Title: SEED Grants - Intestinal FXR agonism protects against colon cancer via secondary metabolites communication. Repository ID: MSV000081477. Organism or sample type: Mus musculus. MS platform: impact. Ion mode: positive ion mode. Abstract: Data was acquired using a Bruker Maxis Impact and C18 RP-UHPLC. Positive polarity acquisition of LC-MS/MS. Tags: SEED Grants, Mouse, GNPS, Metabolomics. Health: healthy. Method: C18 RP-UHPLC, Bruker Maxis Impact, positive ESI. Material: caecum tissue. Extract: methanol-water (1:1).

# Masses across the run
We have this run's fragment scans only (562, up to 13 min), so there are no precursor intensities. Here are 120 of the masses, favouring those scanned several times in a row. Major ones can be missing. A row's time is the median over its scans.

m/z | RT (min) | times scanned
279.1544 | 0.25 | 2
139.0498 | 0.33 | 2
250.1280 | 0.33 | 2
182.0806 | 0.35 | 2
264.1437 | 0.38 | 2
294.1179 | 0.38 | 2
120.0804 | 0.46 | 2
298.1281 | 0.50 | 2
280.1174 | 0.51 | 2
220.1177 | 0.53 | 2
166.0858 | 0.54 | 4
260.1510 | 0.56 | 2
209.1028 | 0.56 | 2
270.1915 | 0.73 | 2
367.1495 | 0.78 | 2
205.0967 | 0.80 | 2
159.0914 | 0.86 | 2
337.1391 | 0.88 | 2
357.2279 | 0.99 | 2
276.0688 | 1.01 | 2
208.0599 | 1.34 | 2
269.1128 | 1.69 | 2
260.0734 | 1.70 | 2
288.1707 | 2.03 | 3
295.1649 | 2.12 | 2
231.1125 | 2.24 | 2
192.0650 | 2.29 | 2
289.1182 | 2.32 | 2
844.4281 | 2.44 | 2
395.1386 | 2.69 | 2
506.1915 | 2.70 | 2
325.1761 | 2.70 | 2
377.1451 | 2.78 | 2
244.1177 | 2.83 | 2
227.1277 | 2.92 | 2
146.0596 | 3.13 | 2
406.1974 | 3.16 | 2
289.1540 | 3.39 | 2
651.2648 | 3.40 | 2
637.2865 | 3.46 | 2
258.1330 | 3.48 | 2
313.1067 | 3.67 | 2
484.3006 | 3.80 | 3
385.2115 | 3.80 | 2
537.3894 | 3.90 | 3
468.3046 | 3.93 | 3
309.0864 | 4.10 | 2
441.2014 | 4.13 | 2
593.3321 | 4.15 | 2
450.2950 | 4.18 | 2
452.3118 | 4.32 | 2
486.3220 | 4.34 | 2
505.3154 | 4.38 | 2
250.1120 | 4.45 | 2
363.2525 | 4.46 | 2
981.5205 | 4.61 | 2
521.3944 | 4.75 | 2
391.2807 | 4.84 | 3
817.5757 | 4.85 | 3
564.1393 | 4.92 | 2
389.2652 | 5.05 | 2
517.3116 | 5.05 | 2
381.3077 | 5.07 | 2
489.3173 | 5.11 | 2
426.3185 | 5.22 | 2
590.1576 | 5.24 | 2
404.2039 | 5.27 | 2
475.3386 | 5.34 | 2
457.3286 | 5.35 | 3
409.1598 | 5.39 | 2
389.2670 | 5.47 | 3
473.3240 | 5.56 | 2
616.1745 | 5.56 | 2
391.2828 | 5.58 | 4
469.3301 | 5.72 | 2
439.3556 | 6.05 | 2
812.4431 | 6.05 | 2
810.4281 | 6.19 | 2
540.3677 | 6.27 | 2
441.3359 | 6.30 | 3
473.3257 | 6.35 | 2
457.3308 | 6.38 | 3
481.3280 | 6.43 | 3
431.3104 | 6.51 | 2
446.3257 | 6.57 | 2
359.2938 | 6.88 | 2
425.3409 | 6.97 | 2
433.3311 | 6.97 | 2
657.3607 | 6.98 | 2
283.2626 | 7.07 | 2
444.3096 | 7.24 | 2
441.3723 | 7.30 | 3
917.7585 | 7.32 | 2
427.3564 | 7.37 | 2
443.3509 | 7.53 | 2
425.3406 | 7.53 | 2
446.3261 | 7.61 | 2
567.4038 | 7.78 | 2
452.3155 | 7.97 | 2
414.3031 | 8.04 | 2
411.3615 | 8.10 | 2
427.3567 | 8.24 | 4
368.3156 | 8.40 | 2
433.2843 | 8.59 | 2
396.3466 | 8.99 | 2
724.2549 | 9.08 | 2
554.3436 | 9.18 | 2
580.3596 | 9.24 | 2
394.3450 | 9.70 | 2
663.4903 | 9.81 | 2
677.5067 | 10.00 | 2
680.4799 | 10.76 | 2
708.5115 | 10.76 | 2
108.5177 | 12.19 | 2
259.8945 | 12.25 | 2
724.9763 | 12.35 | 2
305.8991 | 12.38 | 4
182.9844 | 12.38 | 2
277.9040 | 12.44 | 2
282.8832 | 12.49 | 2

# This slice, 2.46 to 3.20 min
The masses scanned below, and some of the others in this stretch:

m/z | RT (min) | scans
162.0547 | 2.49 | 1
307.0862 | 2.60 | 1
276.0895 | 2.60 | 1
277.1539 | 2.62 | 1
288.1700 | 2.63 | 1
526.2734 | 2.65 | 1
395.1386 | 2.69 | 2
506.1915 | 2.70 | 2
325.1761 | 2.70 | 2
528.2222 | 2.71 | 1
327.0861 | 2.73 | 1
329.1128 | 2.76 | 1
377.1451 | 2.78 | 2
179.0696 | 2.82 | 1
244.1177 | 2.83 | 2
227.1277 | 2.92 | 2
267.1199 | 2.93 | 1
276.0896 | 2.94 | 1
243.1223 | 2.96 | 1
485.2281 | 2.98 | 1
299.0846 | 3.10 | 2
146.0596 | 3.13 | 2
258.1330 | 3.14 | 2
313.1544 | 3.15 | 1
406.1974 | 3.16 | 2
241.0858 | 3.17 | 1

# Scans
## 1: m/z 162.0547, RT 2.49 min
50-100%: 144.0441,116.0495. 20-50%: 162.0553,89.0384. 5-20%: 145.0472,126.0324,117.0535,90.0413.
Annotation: Ion C9H8NO2+, likely [M+H]+ of C9H7NO2; structure open.
Chance of each structure for C9H7NO2 [M+H]+: 2,4-Quinolinediol, Oc1cc(O)c2ccccc2n1 21% | 2,8-Quinolinediol, O=c1ccc2cccc(O)c2[nH]1 6% | quinoline-2,6-diol, Oc1ccc2nc(O)ccc2c1 4% | 7-hydroxy-1H-quinolin-2-one, O=c1ccc2ccc(O)cc2[nH]1 4% | none of these 65%
Peak assignments: 162.0553 C9H8NO2+ precursor | 144.0441 C9H6NO+ (H2O lost) | 116.0495 C8H6N+ (CH2O2 lost) | 89.0384 C7H5+ (C2H3NO2 lost)

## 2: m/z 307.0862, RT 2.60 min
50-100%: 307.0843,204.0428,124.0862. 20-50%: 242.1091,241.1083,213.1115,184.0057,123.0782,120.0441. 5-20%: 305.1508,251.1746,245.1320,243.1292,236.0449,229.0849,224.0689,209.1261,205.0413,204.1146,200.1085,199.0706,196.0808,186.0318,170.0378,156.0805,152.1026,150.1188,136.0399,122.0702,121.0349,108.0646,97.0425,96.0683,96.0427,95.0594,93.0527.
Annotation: Ion C13H15N4O3S+, likely [M+H]+ of C13H14N4O3S; structure open.
Chance of each structure for C13H14N4O3S [M+H]+: formylsulfamethin, Cc1cc(NS(=O)(=O)c2ccc(NC=O)cc2)nc(C)n1 23% | Cc1cc(C)nc(NS(=O)(=O)c2ccc(NC=O)cc2)n1 13% | C=Nc1ccc(S(=O)(=O)Nc2nc(C)cc(C)n2)cc1O (in silico) 9% | 4-[(4,6-dimethylpyrimidin-2-yl)sulfamoyl]benzamide, Cc1cc(C)nc(NS(=O)(=O)c2ccc(C(N)=O)cc2)n1 5% | none of these 50%
Peak assignments: 307.0843 C13H15N4O3S+ precursor | 241.1083 C13H13N4O+ (H2O2S lost) | 224.0689 C12H8N4O+• | 205.0413 C10H9N2OS+ (C3H6N2O2 lost) | 204.0428 C6H10N3O3S+ (C7H5N lost) | 186.0318 C6H8N3O2S+ (C7H7NO lost) | 184.0057 C7H6NO3S+ (C6H9N3 lost) | 170.0378 C6H8N3OS+ (C7H7NO2 lost) | 156.0805 C11H10N+ (C2H5N3O3S lost) | 124.0862 C6H10N3+ (C7H5NO3S lost) | 123.0782 C6H9N3+• | 122.0702 C6H8N3+ (C7H7NO3S lost) | 120.0441 C7H6NO+ (C6H9N3O2S lost) | 108.0646 C3H10NO3+ (C10H5N3S lost) | 95.0594 C5H7N2+

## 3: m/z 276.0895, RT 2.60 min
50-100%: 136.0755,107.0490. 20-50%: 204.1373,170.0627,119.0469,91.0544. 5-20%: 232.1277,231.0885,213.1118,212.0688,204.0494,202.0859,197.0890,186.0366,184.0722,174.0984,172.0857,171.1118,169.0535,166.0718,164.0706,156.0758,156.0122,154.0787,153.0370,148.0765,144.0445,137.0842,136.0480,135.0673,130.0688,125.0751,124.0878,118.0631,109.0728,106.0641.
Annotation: Ion formula probably C11H18NO5S+.
Peak assignments: 213.1118 C11H17O4+ (HNOS lost) | 186.0366 C11H8NS+ | 170.0627 C8H12NOS+ (C3H6O4 lost) | 169.0535 C5H13O4S+ (C6H5NO lost) | 164.0706 C9H10NO2+ | 153.0370 C8H9OS+ (C3H9NO4 lost) | 144.0445 C9H6NO+ | 136.0755 C8H10NO+ (C3H8O4S lost) | 135.0673 C8H9NO+• | 130.0688 C6H12NS+ (C5H6O5 lost) | 107.0490 C7H7O+ (C4H11NO4S lost) | 106.0641 C7H8N+ (C4H10O5S lost) | 91.0544 C7H7+ (C4H11NO5S lost)

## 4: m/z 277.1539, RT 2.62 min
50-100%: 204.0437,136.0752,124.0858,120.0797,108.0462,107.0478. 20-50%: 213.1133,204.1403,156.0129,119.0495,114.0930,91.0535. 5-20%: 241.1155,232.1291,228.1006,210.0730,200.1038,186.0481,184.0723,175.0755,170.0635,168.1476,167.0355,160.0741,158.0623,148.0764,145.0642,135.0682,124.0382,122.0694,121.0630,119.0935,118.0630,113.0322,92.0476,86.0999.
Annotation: [M+H]+ of C15H20N2O3; a weak lead is Cyclo(Tyr-Leu), CC(C)CC1NC(=O)C(Cc2ccc(O)cc2)NC1=O or something close to it.

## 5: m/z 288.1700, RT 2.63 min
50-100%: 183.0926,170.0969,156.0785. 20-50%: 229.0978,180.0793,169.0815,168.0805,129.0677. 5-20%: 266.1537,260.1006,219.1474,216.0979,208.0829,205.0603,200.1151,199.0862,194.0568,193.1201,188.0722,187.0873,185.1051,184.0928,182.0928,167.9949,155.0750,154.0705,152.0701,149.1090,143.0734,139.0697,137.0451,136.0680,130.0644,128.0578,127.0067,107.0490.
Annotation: Ion formula probably C16H22N3O2+.

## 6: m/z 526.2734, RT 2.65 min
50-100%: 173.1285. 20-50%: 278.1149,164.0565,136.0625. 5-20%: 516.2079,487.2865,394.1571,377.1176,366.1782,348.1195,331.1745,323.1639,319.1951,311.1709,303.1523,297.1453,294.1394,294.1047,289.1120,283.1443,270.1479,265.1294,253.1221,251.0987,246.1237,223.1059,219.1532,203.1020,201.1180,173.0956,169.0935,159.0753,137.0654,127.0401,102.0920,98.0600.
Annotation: Low-mass fragments fit 159.0753 C6H11N2O3+, 102.0920 C5H12NO+, 98.0600 C5H8NO+.

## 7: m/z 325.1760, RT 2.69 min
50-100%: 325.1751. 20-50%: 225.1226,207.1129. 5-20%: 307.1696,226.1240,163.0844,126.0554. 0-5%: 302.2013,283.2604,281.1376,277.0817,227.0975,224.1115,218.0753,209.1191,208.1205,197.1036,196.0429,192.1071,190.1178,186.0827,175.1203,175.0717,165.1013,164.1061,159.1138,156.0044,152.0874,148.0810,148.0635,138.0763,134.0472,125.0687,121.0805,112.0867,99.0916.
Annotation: Ion C16H25N2O5+, likely [M+H]+ of C16H24N2O5; structure open. This scan alone may not settle the call.
Peak assignments: 325.1751 C16H25N2O5+ precursor | 281.1376 C15H21O5+ (CH4N2 lost) | 225.1226 C11H17N2O3+ (C5H8O2 lost) | 207.1129 C11H15N2O2+ (C5H10O3 lost) | 175.0717 C6H11N2O4+ (C10H14O lost) | 165.1013 C9H13N2O+ (C7H12O4 lost) | 164.1061 C10H14NO+ (C6H11NO4 lost) | 138.0763 C4H12NO4+ (C12H13NO lost) | 126.0554 C6H8NO2+ (C10H17NO3 lost) | 99.0916 C5H11N2+

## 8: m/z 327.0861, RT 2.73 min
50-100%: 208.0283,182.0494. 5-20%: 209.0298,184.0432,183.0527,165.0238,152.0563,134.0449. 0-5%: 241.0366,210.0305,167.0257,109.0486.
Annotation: [M+H]+ of C11H14N6O4S; best candidate, uncertain: CSc1nc(NC(=O)NC(C(=O)O)C(C)O)c2[nH]cnc2n1.
Chance of each structure for C11H14N6O4S [M+H]+: CSc1nc(NC(=O)NC(C(=O)O)C(C)O)c2[nH]cnc2n1 52% | none of these 48%
Peak assignments: 208.0283 C7H6N5OS+ (C4H9NO3 lost) | 184.0432 C8H10NO2S+ (C3H5N5O2 lost) | 182.0494 C6H8N5S+ (C5H7NO4 lost) | 165.0238 C8H7NOS+• | 152.0563 C5H6N5O+ (C6H9NO3S lost) | 109.0486 C3H9O4+

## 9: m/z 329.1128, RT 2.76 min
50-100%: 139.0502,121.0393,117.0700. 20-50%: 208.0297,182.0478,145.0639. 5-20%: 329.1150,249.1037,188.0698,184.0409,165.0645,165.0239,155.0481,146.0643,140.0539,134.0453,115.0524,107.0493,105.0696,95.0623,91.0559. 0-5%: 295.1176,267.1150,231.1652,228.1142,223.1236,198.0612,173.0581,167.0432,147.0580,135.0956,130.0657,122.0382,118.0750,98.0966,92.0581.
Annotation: Low-mass fragments fit 117.0700 C9H9+, 107.0493 C7H7O+, 105.0696 C8H9+.

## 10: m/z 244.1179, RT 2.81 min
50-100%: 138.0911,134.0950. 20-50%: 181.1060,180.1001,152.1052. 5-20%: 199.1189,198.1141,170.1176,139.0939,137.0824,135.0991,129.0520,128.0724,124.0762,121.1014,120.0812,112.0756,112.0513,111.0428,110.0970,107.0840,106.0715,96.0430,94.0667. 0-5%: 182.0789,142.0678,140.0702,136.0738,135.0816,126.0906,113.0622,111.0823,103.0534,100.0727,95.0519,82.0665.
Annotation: Ion formula C11H18NO5+; adduct and structure open. This scan alone may not settle the call.

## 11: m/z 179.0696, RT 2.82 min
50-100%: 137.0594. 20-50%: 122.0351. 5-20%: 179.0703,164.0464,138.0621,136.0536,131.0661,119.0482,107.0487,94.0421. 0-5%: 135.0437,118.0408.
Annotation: Ion formula C10H11O3+; adduct and structure open.
Chance of each structure for C10H10O3 [M+H]+: 5-hydroxy-6-methoxy-2,3-dihydroinden-1-one, COc1cc2c(cc1O)CCC2=O 13% | none of these 87%
Peak assignments: 179.0703 C10H11O3+ precursor | 164.0464 C9H8O3+• | 137.0594 C8H9O2+ (C2H2O lost) | 135.0437 C8H7O2+ (C2H4O lost) | 122.0351 C7H6O2+• | 119.0482 C8H7O+ (C2H4O2 lost) | 107.0487 C7H7O+ (C3H4O2 lost)

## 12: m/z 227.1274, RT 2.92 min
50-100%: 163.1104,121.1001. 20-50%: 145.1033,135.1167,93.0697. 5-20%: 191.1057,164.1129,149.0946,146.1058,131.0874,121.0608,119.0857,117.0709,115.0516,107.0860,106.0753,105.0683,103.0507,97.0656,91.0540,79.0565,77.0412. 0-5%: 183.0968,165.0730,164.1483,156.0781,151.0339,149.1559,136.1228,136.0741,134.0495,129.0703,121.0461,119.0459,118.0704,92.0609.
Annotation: Ion C12H19O4+, likely [M+H]+ of C12H18O4; structure open.
Chance of each structure for C12H18O4 [M+H]+: 12-hydroxyjasmonic acid, O=C(O)CC1CCC(=O)C1CC=CCCO 16% | 5-[4-(5-oxooxolan-2-yl)butyl]oxolan-2-one, O=C1CCC(CCCCC2CCC(=O)O2)O1 10% | 3-(2-oxo-1-oxaspiro[4.5]decan-4-yl)propanoic acid, O=C(O)CCC1CC(=O)OC12CCCCC2 3% | none of these 71%
Peak assignments: 191.1057 C12H15O2+ (2 H2O lost) | 163.1104 C11H15O+ (CH2O2 + H2O lost) | 135.1167 C10H15+ (C2H4O4 lost) | 129.0703 C10H9+ | 121.1001 C9H13+ (C3H6O4 lost) | 119.0857 C9H11+ (C3H8O4 lost) | 107.0860 C8H11+ (C4H8O4 lost) | 93.0697 C7H9+ (C5H10O4 lost) | 91.0540 C7H7+ (C5H12O4 lost)

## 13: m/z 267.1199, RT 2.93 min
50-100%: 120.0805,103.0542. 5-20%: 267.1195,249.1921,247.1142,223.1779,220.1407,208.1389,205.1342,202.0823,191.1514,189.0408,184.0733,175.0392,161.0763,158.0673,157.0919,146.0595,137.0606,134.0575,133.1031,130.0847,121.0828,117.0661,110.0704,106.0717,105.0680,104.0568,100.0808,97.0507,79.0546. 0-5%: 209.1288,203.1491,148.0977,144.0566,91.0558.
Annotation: Formula candidates: C10H15N6O3+ 0.08. Low-mass fragments fit 120.0805 C8H10N+, 110.0704 C5H8N3+, 103.0542 C8H7+, 79.0546 C6H7+.

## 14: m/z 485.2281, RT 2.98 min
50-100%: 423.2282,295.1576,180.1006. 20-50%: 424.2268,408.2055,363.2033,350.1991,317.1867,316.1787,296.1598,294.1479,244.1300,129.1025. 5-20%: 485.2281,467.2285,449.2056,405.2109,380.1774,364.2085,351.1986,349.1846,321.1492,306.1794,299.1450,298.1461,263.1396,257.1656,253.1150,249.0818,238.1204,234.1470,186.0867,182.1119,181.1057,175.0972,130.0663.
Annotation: Neutral losses: 2 H2O to 449.2056. Low-mass fragments fit 129.1025 C6H13N2O+.

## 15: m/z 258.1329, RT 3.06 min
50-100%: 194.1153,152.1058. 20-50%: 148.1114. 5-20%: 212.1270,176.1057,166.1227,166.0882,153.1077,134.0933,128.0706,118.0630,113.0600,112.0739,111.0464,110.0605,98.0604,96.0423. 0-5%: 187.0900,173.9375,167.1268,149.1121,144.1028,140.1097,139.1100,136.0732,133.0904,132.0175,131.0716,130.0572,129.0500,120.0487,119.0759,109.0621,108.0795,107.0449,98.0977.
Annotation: Ion C12H20NO5+, likely [M+H]+ of C12H19NO5; structure open.
Peak assignments: 212.1270 C11H18NO3+ (CH2O2 lost) | 176.1057 C11H14NO+ | 166.1227 C10H16NO+ (C2H4O4 lost) | 152.1058 C9H14NO+ (C3H6O4 lost) | 148.1114 C10H14N+ (C2H6O5 lost) | 128.0706 C6H10NO2+ (C6H10O3 lost) | 113.0600 C6H9O2+ (C6H11NO3 lost) | 110.0605 C6H8NO+ (C6H12O4 lost) | 98.0604 C5H8NO+ (C7H12O4 lost)

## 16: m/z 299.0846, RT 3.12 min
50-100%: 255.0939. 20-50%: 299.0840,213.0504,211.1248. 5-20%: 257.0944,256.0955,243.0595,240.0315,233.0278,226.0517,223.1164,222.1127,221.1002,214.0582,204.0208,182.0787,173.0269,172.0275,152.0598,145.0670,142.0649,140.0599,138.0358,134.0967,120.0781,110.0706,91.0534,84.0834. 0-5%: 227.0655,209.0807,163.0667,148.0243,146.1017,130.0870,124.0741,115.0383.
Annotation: Neutral losses: CO2 to 255.0939. Low-mass fragments fit 142.0649 C10H8N+, 134.0967 C9H12N+, 110.0706 C5H8N3+, 91.0534 C7H7+.

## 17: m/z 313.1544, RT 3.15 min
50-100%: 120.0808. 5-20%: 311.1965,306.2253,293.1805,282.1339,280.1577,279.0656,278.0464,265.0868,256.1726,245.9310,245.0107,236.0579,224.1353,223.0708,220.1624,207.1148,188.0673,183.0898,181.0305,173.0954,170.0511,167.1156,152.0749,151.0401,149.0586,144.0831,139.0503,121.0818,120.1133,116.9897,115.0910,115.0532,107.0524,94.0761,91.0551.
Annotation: [M+H]+ of C18H20N2O3; a weak lead is Phe-Phe, NC(Cc1ccccc1)C(=O)NC(Cc1ccccc1)C(=O)O or something close to it.
Peak assignments: 173.0954 C12H13O+ (C6H8N2O2 lost) | 149.0586 C9H9O2+ (C9H12N2O lost) | 139.0503 C6H7N2O2+ (C12H14O lost) | 120.0808 C8H10N+ (C10H11NO3 lost) | 115.0532 C9H7+ (C9H14N2O3 lost)

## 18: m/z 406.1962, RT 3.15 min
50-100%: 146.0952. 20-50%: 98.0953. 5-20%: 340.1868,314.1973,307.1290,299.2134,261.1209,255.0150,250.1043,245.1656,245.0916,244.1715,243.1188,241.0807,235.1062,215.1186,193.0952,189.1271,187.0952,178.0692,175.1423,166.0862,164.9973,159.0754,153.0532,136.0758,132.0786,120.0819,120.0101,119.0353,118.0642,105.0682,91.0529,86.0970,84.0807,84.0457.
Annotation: Ion C20H28N3O6+, likely [M+H]+ of C20H27N3O6; structure open. This scan alone may not settle the call.
Chance of each structure for C20H27N3O6 [M+H]+: Febarbamate, CCCCOCC(CN1C(=O)NC(=O)C(CC)(c2ccccc2)C1=O)OC(N)=O 34% | CC(C)(C)OC(=O)N1CC(c2ccccc2)CC1C(=O)NC(CC(N)=O)C(=O)O (in silico) 4% | none of these 62%
Peak assignments: 340.1868 C16H26N3O5+ (C4H2O lost) | 307.1290 C15H19N2O5+ (C5H9NO lost) | 245.1656 C15H21N2O+ (C5H7NO5 lost) | 245.0916 C13H13N2O3+ (C7H15NO3 lost) | 241.0807 C10H13N2O5+ (C10H15NO lost) | 235.1062 C12H15N2O3+ (C8H13NO3 lost) | 215.1186 C13H15N2O+ (C7H13NO5 lost) | 189.1271 C13H17O+ | 187.0952 C9H15O4+ | 166.0862 C9H12NO2+ | 159.0754 C6H11N2O3+ | 146.0952 C10H12N+ | 136.0758 C8H10NO+ | 118.0642 C8H8N+ | 98.0953 C6H12N+ | 86.0970 C5H12N+ | 84.0807 C5H10N+

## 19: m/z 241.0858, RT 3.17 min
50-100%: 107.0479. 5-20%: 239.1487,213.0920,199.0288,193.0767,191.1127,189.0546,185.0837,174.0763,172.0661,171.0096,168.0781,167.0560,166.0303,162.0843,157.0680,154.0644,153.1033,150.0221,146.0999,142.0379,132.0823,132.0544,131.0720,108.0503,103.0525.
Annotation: Ion formula C15H13O3+; adduct and structure open. This scan alone may not settle the call.
Chance of each structure: Phenoxodiol, Oc1ccc(C2=Cc3ccc(O)cc3OC2)cc1 as [M+H]+ 24% | 6a,11a-dihydro-6H-[1]benzofuro[3,2-c]chromen-3-ol, Oc1ccc2c(c1)OCC1c3ccccc3OC21 as [M+H]+ 5% | tetrahydrodaidzein, Oc1ccc(C2COc3cc(O)ccc3C2O)cc1 as [M+H-H2O]+ 4% | 4-(2H-chromen-3-yl)benzene-1,3-diol, Oc1ccc(C2=Cc3ccccc3OC2)c(O)c1 as [M+H]+ 3% | none of these 64%
Peak assignments: 189.0546 C11H9O3+ (C4H4 lost) | 107.0479 C7H7O+ (C8H6O2 lost)

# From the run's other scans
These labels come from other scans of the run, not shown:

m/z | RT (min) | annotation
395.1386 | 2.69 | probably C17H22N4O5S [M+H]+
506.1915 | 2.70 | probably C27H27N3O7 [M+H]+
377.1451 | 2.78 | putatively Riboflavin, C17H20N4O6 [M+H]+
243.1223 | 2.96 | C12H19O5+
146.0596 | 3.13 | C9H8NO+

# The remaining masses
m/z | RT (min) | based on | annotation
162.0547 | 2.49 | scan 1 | probably C9H7NO2 [M+H]+
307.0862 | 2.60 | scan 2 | probably C13H14N4O3S [M+H]+
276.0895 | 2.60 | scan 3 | tentatively C11H18NO5S+
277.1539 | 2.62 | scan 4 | tentatively Cyclo(Tyr-Leu) or an isomer, C15H20N2O3 [M+H]+
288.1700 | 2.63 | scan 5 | tentatively C16H22N3O2+
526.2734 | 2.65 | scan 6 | unassigned
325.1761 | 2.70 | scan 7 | probably C16H24N2O5 [M+H]+
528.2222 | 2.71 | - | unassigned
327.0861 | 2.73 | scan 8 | tentatively CSc1nc(NC(=O)NC(C(=O)O)C(C)O)c2[nH]cnc2n1, C11H14N6O4S [M+H]+
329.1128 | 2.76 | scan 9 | unassigned
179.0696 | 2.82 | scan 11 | C10H11O3+
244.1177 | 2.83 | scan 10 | probably C11H18NO5+
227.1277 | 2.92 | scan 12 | probably C12H18O4 [M+H]+
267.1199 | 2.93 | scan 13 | unassigned
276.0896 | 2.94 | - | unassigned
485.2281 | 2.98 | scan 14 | unassigned
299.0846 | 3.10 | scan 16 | unassigned
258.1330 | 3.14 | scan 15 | probably C12H19NO5 [M+H]+
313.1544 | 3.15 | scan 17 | tentatively Phe-Phe or an isomer, C18H20N2O3 [M+H]+
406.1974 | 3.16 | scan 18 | probably C20H27N3O6 [M+H]+
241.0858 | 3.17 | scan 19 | probably C15H13O3+